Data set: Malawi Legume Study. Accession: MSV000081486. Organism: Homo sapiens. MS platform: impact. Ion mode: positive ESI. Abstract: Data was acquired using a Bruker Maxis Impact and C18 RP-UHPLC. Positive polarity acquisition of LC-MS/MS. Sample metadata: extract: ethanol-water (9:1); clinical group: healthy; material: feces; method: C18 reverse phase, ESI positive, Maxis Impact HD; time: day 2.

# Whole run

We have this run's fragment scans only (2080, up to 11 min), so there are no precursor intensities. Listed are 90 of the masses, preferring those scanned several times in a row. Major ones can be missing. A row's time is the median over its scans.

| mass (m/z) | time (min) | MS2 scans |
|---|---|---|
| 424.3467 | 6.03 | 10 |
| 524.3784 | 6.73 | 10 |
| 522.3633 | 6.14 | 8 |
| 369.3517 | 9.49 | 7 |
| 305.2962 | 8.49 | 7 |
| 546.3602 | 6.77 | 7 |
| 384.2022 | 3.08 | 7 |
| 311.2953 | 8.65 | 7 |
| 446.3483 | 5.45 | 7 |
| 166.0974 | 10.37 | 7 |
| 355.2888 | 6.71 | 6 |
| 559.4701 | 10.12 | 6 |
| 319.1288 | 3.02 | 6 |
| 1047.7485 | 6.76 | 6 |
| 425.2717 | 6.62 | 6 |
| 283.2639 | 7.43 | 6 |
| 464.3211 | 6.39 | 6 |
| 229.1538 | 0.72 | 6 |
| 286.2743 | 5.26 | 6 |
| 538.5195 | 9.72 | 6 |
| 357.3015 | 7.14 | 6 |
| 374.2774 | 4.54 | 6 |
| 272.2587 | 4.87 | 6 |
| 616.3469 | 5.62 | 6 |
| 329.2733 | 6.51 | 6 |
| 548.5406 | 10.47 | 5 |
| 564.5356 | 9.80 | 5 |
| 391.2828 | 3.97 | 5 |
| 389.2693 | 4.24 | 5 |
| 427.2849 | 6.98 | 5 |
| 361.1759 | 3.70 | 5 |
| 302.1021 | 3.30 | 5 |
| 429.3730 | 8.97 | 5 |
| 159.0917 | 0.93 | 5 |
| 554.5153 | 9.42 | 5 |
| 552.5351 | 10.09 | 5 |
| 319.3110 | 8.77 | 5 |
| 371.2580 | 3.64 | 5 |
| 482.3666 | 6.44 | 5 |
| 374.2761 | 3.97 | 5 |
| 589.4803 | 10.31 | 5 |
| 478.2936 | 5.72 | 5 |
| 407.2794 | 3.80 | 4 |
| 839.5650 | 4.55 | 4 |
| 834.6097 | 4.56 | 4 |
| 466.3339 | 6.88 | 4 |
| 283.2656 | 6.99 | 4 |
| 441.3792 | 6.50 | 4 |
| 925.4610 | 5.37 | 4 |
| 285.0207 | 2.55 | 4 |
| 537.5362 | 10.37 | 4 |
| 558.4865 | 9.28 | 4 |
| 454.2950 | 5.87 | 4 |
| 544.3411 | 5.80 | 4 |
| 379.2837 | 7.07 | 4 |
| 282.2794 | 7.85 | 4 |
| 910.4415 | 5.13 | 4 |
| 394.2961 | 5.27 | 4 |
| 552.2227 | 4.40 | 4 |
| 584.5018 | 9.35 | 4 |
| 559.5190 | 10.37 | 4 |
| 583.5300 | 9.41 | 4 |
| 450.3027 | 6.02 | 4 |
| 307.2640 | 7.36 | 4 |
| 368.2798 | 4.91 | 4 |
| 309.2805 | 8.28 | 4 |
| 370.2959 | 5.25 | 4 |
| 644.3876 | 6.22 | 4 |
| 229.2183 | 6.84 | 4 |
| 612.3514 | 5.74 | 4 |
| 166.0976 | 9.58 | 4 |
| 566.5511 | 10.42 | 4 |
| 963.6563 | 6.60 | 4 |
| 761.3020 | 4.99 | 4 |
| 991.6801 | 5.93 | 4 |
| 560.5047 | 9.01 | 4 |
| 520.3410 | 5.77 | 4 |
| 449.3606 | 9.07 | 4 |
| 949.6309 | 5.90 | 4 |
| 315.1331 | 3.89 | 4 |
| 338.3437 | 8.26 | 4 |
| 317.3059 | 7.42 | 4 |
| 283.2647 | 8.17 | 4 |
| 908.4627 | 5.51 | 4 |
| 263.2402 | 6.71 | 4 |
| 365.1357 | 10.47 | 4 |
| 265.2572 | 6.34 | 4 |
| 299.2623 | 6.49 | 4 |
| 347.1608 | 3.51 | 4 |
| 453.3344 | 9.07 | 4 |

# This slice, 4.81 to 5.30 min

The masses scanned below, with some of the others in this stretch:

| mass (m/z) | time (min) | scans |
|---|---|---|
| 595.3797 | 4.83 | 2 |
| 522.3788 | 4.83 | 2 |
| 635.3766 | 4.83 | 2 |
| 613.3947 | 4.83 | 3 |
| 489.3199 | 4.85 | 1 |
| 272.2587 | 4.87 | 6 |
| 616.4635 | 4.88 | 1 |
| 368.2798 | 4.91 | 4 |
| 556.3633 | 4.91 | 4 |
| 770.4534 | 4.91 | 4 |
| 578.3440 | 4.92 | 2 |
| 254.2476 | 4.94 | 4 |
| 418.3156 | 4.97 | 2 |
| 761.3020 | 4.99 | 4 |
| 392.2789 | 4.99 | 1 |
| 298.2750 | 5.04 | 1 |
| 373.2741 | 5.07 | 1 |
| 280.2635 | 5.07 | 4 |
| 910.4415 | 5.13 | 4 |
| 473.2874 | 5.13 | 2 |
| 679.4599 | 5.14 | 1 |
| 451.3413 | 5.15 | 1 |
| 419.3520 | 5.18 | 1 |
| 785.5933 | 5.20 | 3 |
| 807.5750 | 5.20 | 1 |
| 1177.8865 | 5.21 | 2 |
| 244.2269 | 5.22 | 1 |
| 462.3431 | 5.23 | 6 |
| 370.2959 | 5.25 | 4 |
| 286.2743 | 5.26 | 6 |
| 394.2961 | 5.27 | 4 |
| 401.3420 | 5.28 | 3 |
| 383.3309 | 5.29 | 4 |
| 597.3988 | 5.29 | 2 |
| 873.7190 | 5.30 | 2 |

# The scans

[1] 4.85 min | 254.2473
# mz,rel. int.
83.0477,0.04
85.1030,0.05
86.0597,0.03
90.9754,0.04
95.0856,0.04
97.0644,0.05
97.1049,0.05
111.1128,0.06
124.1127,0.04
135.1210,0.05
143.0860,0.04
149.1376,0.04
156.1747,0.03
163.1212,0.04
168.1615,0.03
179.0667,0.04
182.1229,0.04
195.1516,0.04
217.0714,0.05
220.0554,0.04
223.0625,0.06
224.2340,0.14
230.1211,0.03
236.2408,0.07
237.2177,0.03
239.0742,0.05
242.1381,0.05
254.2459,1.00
Tentative composition C16H32NO+. This scan alone may not settle the call.

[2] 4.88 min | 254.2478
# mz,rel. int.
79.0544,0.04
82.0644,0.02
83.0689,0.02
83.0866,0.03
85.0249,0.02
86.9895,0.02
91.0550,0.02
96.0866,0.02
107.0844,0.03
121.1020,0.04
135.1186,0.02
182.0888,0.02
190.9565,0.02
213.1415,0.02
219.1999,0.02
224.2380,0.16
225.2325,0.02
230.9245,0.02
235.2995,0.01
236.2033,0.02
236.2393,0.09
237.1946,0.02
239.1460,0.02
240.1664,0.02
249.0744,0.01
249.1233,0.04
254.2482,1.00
Composition C16H32NO+; not identified further. (p = 0.95).
Peak formulas, by exact mass:
- m/z 79.0544 C6H7+
- m/z 82.0644 C5H8N+
- m/z 83.0866 C6H11+
- m/z 91.0550 C7H7+
- m/z 107.0844 C8H11+
- m/z 121.1020 C9H13+
- m/z 224.2380 C15H30N+ loss of CH2O
- m/z 236.2393 C16H30N+ loss of H2O
- m/z 254.2482 C16H32NO+ (precursor)

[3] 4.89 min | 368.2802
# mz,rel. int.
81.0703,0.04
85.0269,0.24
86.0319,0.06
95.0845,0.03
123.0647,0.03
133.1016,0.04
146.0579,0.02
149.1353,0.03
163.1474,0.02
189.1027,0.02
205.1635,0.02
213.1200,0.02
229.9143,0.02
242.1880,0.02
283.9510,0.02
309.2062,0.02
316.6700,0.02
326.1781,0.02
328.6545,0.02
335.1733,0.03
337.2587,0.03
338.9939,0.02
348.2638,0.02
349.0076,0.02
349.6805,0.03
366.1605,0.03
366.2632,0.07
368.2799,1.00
Tentative composition C21H38NO4+. (p = 0.79). Likely class: Fatty Acyls.
Peak formulas, by exact mass:
- m/z 81.0703 C6H9+
- m/z 85.0269 C4H5O2+
- m/z 95.0845 C7H11+
- m/z 123.0647 C4H11O4+
- m/z 133.1016 C10H13+
- m/z 163.1474 C12H19+
- m/z 309.2062 C18H29O4+ loss of C3H9N
- m/z 368.2799 C21H38NO4+ (precursor)

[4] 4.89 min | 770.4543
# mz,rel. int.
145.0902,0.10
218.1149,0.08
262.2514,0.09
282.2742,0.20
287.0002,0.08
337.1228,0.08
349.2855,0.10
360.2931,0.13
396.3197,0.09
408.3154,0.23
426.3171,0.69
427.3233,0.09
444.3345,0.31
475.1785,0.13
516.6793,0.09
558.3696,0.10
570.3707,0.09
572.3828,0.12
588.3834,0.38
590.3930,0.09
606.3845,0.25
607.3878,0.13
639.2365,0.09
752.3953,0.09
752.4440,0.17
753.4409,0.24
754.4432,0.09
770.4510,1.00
Mass differences fit H2O to 752.4440, C6H12O6 to 590.3930. Formula: undetermined. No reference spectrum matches.

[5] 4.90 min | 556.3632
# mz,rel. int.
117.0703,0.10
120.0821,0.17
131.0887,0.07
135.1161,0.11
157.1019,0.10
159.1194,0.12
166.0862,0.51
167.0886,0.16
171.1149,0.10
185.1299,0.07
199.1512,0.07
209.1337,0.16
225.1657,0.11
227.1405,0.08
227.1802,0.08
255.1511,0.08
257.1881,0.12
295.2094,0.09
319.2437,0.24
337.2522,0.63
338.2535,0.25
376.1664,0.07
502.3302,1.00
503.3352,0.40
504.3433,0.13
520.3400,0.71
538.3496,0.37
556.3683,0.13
[M+H]+ of C33H49NO6: Phe-CA, CC(CCC(=O)NC(Cc1ccccc1)C(=O)O)C1CCC2C3C(O)CC4CC(O)CCC4(C)C3CC(O)C12C, or an isomer much like it. (p = 0.92). Likely class: Steroids and steroid derivatives.
Peak formulas, by exact mass:
- m/z 117.0703 C9H9+
- m/z 120.0821 C8H10N+
- m/z 135.1161 C10H15+
- m/z 157.1019 C12H13+
- m/z 166.0862 C9H12NO2+
- m/z 209.1337 C16H17+
- m/z 225.1657 C17H21+
- m/z 227.1802 C17H23+
- m/z 257.1881 C18H25O+
- m/z 295.2094 C14H31O6+
- m/z 319.2437 C24H31+
- m/z 337.2522 C24H33O+
- m/z 502.3302 C33H44NO3+ loss of 3 H2O
- m/z 520.3400 C33H46NO4+ loss of 2 H2O
- m/z 538.3496 C33H48NO5+ loss of H2O
- m/z 556.3683 C33H50NO6+ (precursor)
Structure candidates for C33H49NO6 [M+H]+, most likely first:
- Phe-CA, CC(CCC(=O)NC(Cc1ccccc1)C(=O)O)C1CCC2C3C(O)CC4CC(O)CCC4(C)C3CC(O)C12C (0.43)
- other (0.57)

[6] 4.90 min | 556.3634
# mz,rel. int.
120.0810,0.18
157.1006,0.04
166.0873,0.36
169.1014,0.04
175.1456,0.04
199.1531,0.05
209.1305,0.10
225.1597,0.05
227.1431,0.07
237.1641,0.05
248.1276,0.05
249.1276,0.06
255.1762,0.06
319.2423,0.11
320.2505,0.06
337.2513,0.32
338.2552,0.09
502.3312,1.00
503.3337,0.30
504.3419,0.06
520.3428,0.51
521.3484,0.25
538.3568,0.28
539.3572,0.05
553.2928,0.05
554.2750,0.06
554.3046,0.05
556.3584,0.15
[M+H]+ of C33H49NO6: Phe-CA, CC(CCC(=O)NC(Cc1ccccc1)C(=O)O)C1CCC2C3C(O)CC4CC(O)CCC4(C)C3CC(O)C12C, or an isomer much like it. (p = 0.93). Likely class: Steroids and steroid derivatives.
Peak formulas, by exact mass:
- m/z 120.0810 C8H10N+
- m/z 166.0873 C9H12NO2+
- m/z 169.1014 C13H13+
- m/z 209.1305 C16H17+
- m/z 227.1431 C16H19O+
- m/z 237.1641 C18H21+
- m/z 248.1276 C14H18NO3+
- m/z 249.1276 C18H17O+
- m/z 255.1762 C18H23O+
- m/z 319.2423 C24H31+
- m/z 337.2513 C24H33O+
- m/z 502.3312 C33H44NO3+ loss of 3 H2O
- m/z 520.3428 C33H46NO4+ loss of 2 H2O
- m/z 538.3568 C33H48NO5+ loss of H2O
- m/z 556.3584 C33H50NO6+ (precursor)
Structure candidates for C33H49NO6 [M+H]+, most likely first:
- Phe-CA, CC(CCC(=O)NC(Cc1ccccc1)C(=O)O)C1CCC2C3C(O)CC4CC(O)CCC4(C)C3CC(O)C12C (0.43)
- other (0.57)

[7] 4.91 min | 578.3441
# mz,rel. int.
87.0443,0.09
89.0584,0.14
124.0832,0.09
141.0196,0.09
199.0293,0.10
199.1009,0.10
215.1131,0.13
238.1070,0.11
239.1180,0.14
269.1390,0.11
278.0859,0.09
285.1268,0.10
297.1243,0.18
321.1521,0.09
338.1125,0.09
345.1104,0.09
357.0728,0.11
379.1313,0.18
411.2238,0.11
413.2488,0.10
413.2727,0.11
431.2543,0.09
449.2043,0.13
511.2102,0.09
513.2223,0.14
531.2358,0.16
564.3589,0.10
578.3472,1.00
Elutes with scan 5, and the two masses fit one molecule, C33H49NO6, as [M+H]+ there and [M+Na]+ here. That would make the ion C33H49NNaO6+.

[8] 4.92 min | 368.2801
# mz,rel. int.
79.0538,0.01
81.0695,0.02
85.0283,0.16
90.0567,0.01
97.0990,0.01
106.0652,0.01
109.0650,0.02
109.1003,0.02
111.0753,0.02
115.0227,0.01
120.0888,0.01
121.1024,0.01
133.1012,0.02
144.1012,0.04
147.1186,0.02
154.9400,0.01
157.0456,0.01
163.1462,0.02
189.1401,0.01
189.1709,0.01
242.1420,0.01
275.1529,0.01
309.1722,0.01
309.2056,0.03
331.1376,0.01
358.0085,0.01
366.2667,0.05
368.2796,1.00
[M+H]+ of CAR 14:2, C21H37NO4 (rule-based lipid annotation).
Peak formulas, by exact mass:
- m/z 79.0538 C6H7+
- m/z 81.0695 C6H9+
- m/z 85.0283 C4H5O2+
- m/z 90.0567 C3H8NO2+
- m/z 106.0652 C7H8N+
- m/z 109.0650 C7H9O+
- m/z 109.1003 C8H13+
- m/z 121.1024 C9H13+
- m/z 133.1012 C10H13+
- m/z 144.1012 C7H14NO2+
- m/z 147.1186 C11H15+
- m/z 309.2056 C18H29O4+ loss of C3H9N
- m/z 368.2796 C21H38NO4+ (precursor)

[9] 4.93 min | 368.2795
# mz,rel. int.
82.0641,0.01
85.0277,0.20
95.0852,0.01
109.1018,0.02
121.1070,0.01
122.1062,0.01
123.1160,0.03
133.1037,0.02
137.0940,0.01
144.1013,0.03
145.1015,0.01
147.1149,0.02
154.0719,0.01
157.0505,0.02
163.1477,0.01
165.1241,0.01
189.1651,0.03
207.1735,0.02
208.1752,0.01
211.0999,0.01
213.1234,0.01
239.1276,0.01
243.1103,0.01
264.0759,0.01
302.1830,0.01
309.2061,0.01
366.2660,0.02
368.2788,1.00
Lipid: CAR 14:2 (C21H37NO4, [M+H]+).
Peak formulas, by exact mass:
- m/z 85.0277 C4H5O2+
- m/z 95.0852 C7H11+
- m/z 109.1018 C8H13+
- m/z 123.1160 C9H15+
- m/z 144.1013 C7H14NO2+
- m/z 145.1015 C11H13+
- m/z 157.0505 C7H9O4+
- m/z 163.1477 C12H19+
- m/z 189.1651 C14H21+
- m/z 207.1735 C14H23O+
- m/z 239.1276 C13H19O4+
- m/z 309.2061 C18H29O4+ loss of C3H9N
- m/z 368.2788 C21H38NO4+ (precursor)

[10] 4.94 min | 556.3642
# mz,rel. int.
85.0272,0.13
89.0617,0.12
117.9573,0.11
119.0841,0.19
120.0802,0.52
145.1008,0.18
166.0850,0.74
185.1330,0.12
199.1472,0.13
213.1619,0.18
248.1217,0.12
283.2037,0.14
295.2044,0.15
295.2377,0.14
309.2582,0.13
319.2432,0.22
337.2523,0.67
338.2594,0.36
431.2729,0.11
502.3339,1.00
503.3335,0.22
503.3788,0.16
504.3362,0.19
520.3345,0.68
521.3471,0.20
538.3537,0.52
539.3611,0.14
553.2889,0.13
[M+H]+ of C33H49NO6; probably Phe-CA, CC(CCC(=O)NC(Cc1ccccc1)C(=O)O)C1CCC2C3C(O)CC4CC(O)CCC4(C)C3CC(O)C12C or a near isomer. (p = 0.84). Likely class: Steroids and steroid derivatives.
Peak formulas, by exact mass:
- m/z 85.0272 C4H5O2+
- m/z 119.0841 C9H11+
- m/z 120.0802 C8H10N+
- m/z 145.1008 C11H13+
- m/z 166.0850 C9H12NO2+
- m/z 185.1330 C14H17+
- m/z 199.1472 C15H19+
- m/z 213.1619 C16H21+
- m/z 283.2037 C20H27O+
- m/z 295.2044 C21H27O+
- m/z 309.2582 C23H33+
- m/z 319.2432 C24H31+
- m/z 337.2523 C24H33O+
- m/z 502.3339 C33H44NO3+ loss of 3 H2O
- m/z 503.3335 C30H47O6+ loss of C3H3N
- m/z 538.3537 C33H48NO5+ loss of H2O
Structure candidates for C33H49NO6 [M+H]+, most likely first:
- Phe-CA, CC(CCC(=O)NC(Cc1ccccc1)C(=O)O)C1CCC2C3C(O)CC4CC(O)CCC4(C)C3CC(O)C12C (0.26)
- other (0.74)

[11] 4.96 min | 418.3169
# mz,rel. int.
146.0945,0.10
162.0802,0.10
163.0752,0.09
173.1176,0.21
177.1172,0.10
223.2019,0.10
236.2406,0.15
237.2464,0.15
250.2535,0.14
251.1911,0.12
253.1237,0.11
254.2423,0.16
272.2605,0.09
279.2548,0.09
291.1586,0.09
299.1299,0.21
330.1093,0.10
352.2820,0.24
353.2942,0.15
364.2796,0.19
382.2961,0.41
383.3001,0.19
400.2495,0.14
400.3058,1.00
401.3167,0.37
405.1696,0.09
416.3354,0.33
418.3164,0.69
Tentative composition C22H44NO6+. (p = 0.54).
Peak formulas, by exact mass:
- m/z 163.0752 C10H11O2+
- m/z 173.1176 C9H17O3+
- m/z 250.2535 C17H32N+
- m/z 272.2605 C16H34NO2+
- m/z 352.2820 C21H38NO3+
- m/z 382.2961 C22H40NO4+ loss of 2 H2O
- m/z 400.3058 C22H42NO5+ loss of H2O
- m/z 418.3164 C22H44NO6+ (precursor)
Structure candidates for C22H43NO6 [M+H]+, most likely first:
- N-[(E)-hexadec-7-enyl]-2,3,4,5,6-pentahydroxyhexanamide, CCCCCCCCC=CCCCCCCNC(=O)C(O)C(O)C(O)C(O)CO (0.07)
- 5-amino-1,2,3,4-tetrahydroxydocosane-6,7-dione, CCCCCCCCCCCCCCCC(=O)C(=O)C(N)C(O)C(O)C(O)CO (0.04)
- other (0.89)

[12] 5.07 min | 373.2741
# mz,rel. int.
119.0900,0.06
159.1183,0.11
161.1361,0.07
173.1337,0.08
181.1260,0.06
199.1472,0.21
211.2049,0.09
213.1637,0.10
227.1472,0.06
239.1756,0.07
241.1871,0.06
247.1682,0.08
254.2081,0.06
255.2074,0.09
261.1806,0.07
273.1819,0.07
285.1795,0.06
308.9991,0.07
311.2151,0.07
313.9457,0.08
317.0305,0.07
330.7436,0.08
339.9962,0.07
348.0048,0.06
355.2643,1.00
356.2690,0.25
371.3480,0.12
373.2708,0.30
Composition C24H37O3+; not identified further. (p = 0.98). Likely class: Steroids and steroid derivatives.
Peak formulas, by exact mass:
- m/z 159.1183 C12H15+
- m/z 173.1337 C13H17+
- m/z 199.1472 C15H19+
- m/z 211.2049 C14H27O+
- m/z 213.1637 C16H21+
- m/z 247.1682 C16H23O2+
- m/z 355.2643 C24H35O2+ loss of H2O
- m/z 373.2708 C24H37O3+ (precursor)

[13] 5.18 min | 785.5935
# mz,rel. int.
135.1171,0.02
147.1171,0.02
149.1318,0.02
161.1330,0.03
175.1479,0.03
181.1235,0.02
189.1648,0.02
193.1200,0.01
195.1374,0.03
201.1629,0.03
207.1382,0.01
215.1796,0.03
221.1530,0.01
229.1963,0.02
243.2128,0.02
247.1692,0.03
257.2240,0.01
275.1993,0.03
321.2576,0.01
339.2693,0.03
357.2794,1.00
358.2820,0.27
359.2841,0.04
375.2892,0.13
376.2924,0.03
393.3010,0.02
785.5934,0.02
Composition C48H81O8+; not identified further. (p = 1.00). Likely class: Steroids and steroid derivatives.
Peak formulas, by exact mass:
- m/z 357.2794 C24H37O2+
- m/z 375.2892 C24H39O3+
- m/z 785.5934 C48H81O8+ (precursor)

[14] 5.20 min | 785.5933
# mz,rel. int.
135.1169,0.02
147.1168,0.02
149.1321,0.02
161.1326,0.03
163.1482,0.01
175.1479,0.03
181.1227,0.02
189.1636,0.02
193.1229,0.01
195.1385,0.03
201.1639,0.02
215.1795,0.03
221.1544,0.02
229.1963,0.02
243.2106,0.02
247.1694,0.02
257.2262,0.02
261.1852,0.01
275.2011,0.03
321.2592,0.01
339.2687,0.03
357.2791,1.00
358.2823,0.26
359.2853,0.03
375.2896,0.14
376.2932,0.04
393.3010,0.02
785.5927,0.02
Composition C48H81O8+; not identified further. (p = 1.00). Likely class: Steroids and steroid derivatives.
Peak formulas, by exact mass:
- m/z 357.2791 C24H37O2+
- m/z 375.2896 C24H39O3+
- m/z 785.5927 C48H81O8+ (precursor)

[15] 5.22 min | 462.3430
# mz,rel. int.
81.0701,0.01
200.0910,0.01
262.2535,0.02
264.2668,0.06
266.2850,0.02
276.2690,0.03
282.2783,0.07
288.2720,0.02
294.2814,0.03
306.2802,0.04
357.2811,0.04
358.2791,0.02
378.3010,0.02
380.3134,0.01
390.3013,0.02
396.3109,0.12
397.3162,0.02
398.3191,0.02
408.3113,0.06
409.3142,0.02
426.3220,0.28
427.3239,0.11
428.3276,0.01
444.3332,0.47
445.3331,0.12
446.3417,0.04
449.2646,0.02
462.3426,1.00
C24H48NO7+; most likely C24H47NO7 as [M+H]+. No structure assigned. (p = 0.97).
Peak formulas, by exact mass:
- m/z 264.2668 C18H34N+
- m/z 266.2850 C18H36N+
- m/z 282.2783 C18H36NO+
- m/z 294.2814 C19H36NO+
- m/z 378.3010 C23H40NO3+
- m/z 396.3109 C23H42NO4+
- m/z 408.3113 C24H42NO4+ loss of 3 H2O
- m/z 426.3220 C24H44NO5+ loss of 2 H2O
- m/z 444.3332 C24H46NO6+ loss of H2O
- m/z 462.3426 C24H48NO7+ (precursor)
Structure candidates for C24H47NO7 [M+H]+, most likely first:
- CCCCCCCCCCCCCC=CC(O)C(CO)NC(C=O)C(O)C(O)C(O)CO (in silico) (0.07)
- CCCCCCCC(CCCCCC=CC(O)C(N)CO)C1OC(CO)C(O)C(O)C1O (0.05)
- CCCCCCCCCCCCCC=CC(O)(C(N)CO)C1OC(CO)C(O)C(O)C1O (0.04)
- other (0.84)

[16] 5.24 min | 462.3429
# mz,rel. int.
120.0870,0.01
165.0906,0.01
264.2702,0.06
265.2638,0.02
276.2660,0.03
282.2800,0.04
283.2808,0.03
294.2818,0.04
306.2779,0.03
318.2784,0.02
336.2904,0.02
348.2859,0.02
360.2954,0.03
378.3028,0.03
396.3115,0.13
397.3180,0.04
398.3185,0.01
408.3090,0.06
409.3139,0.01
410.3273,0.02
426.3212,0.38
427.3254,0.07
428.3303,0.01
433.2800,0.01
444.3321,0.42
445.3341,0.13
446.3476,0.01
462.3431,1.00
C24H48NO7+; most likely C24H47NO7 as [M+H]+. No structure assigned. (p = 0.97).
Peak formulas, by exact mass:
- m/z 264.2702 C18H34N+
- m/z 282.2800 C18H36NO+
- m/z 294.2818 C19H36NO+
- m/z 318.2784 C21H36NO+
- m/z 336.2904 C21H38NO2+
- m/z 378.3028 C23H40NO3+
- m/z 396.3115 C23H42NO4+
- m/z 408.3090 C24H42NO4+ loss of 3 H2O
- m/z 426.3212 C24H44NO5+ loss of 2 H2O
- m/z 444.3321 C24H46NO6+ loss of H2O
- m/z 462.3431 C24H48NO7+ (precursor)
Structure candidates for C24H47NO7 [M+H]+, most likely first:
- CCCCCCCCCCCCCC=CC(O)C(CO)NC(C=O)C(O)C(O)C(O)CO (in silico) (0.07)
- CCCCCCCC(CCCCCC=CC(O)C(N)CO)C1OC(CO)C(O)C(O)C1O (0.05)
- CCCCCCCCCCCCCC=CC(O)(C(N)CO)C1OC(CO)C(O)C(O)C1O (0.04)
- other (0.84)

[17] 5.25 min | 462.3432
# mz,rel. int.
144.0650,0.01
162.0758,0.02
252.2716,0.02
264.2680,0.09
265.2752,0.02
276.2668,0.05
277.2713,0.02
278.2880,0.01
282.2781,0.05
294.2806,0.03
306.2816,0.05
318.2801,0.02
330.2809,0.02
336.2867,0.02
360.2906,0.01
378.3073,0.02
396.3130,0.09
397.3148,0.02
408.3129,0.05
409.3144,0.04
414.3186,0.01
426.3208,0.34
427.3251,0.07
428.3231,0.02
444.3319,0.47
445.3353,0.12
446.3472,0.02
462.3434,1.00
C24H48NO7+; most likely C24H47NO7 as [M+H]+. No structure assigned. (p = 0.97).
Peak formulas, by exact mass:
- m/z 162.0758 C6H12NO4+
- m/z 264.2680 C18H34N+
- m/z 282.2781 C18H36NO+
- m/z 294.2806 C19H36NO+
- m/z 396.3130 C23H42NO4+
- m/z 408.3129 C24H42NO4+ loss of 3 H2O
- m/z 409.3144 C21H45O7+ loss of C3H3N
- m/z 426.3208 C24H44NO5+ loss of 2 H2O
- m/z 444.3319 C24H46NO6+ loss of H2O
- m/z 462.3434 C24H48NO7+ (precursor)
Structure candidates for C24H47NO7 [M+H]+, most likely first:
- CCCCCCCCCCCCCC=CC(O)C(CO)NC(C=O)C(O)C(O)C(O)CO (in silico) (0.07)
- CCCCCCCC(CCCCCC=CC(O)C(N)CO)C1OC(CO)C(O)C(O)C1O (0.05)
- CCCCCCCCCCCCCC=CC(O)(C(N)CO)C1OC(CO)C(O)C(O)C1O (0.04)
- other (0.84)

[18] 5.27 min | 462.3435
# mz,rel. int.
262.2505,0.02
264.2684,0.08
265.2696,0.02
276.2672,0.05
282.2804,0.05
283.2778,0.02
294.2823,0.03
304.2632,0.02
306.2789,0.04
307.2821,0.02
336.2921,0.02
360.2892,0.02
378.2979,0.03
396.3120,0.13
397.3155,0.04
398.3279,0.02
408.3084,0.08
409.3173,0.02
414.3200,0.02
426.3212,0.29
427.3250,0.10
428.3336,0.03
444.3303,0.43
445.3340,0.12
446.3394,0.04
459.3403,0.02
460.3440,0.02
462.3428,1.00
C24H48NO7+; most likely C24H47NO7 as [M+H]+. No structure assigned. (p = 0.98).
Peak formulas, by exact mass:
- m/z 264.2684 C18H34N+
- m/z 282.2804 C18H36NO+
- m/z 294.2823 C19H36NO+
- m/z 336.2921 C21H38NO2+
- m/z 360.2892 C23H38NO2+
- m/z 396.3120 C23H42NO4+
- m/z 398.3279 C23H44NO4+ loss of CH2O2 + H2O
- m/z 409.3173 C21H45O7+ loss of C3H3N
- m/z 426.3212 C24H44NO5+ loss of 2 H2O
- m/z 444.3303 C24H46NO6+ loss of H2O
- m/z 462.3428 C24H48NO7+ (precursor)
Structure candidates for C24H47NO7 [M+H]+, most likely first:
- CCCCCCCCCCCCCC=CC(O)C(CO)NC(C=O)C(O)C(O)C(O)CO (in silico) (0.07)
- CCCCCCCC(CCCCCC=CC(O)C(N)CO)C1OC(CO)C(O)C(O)C1O (0.05)
- CCCCCCCCCCCCCC=CC(O)(C(N)CO)C1OC(CO)C(O)C(O)C1O (0.04)
- other (0.84)

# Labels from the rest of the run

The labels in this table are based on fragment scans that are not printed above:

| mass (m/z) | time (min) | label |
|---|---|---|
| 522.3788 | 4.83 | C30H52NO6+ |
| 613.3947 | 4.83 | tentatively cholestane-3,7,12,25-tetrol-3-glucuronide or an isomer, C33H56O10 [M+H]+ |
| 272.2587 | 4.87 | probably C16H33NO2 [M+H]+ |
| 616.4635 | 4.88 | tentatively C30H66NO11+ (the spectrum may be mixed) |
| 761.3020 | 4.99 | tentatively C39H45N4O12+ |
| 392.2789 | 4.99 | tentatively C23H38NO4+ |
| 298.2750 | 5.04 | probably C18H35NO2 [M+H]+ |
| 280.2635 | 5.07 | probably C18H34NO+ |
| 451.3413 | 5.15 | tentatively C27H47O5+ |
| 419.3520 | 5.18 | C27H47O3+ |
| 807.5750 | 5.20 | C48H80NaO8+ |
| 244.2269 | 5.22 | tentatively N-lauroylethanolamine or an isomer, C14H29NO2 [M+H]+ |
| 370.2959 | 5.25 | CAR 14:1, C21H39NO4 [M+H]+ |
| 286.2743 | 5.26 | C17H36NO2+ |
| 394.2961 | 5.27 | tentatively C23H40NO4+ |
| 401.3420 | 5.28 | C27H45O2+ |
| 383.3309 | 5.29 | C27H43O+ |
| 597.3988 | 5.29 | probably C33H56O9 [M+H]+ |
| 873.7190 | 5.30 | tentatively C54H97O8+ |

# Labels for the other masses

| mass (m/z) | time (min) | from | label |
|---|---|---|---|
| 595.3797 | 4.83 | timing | probably [M+H-H2O]+ of the molecule that gives 613.3947 (tentatively cholestane-3,7,12,25-tetrol-3-glucuronide or an isomer) |
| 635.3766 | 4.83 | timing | probably [M+Na]+ of the molecule that gives 613.3947 (tentatively cholestane-3,7,12,25-tetrol-3-glucuronide or an isomer) |
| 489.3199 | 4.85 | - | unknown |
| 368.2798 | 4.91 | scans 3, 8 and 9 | CAR 14:2, C21H37NO4 [M+H]+ |
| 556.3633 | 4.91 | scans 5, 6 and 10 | Phe-CA or an isomer, C33H49NO6 [M+H]+ |
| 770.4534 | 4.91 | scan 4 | unknown |
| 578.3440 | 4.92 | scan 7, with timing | probably [M+Na]+ of the molecule that gives 556.3633 (Phe-CA or an isomer) |
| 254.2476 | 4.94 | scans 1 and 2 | tentatively C16H32NO+ |
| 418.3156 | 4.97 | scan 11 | tentatively C22H44NO6+ |
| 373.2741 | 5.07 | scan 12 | C24H37O3+ |
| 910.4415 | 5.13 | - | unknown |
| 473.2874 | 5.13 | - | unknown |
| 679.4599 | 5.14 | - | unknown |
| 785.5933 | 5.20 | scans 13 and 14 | C48H81O8+ |
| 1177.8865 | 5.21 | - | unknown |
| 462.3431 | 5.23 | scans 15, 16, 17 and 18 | probably C24H47NO7 [M+H]+ |

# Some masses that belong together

- At 4.83 min, 3 masses probably come from one molecule, tentatively cholestane-3,7,12,25-tetrol-3-glucuronide or an isomer (C33H56O10): 613.3947 [M+H]+, 635.3766 [M+Na]+ and 595.3797 [M+H-H2O]+.
- At 4.91 min, 2 masses probably come from one molecule, Phe-CA or an isomer (C33H49NO6): 556.3633 [M+H]+ and 578.3440 [M+Na]+.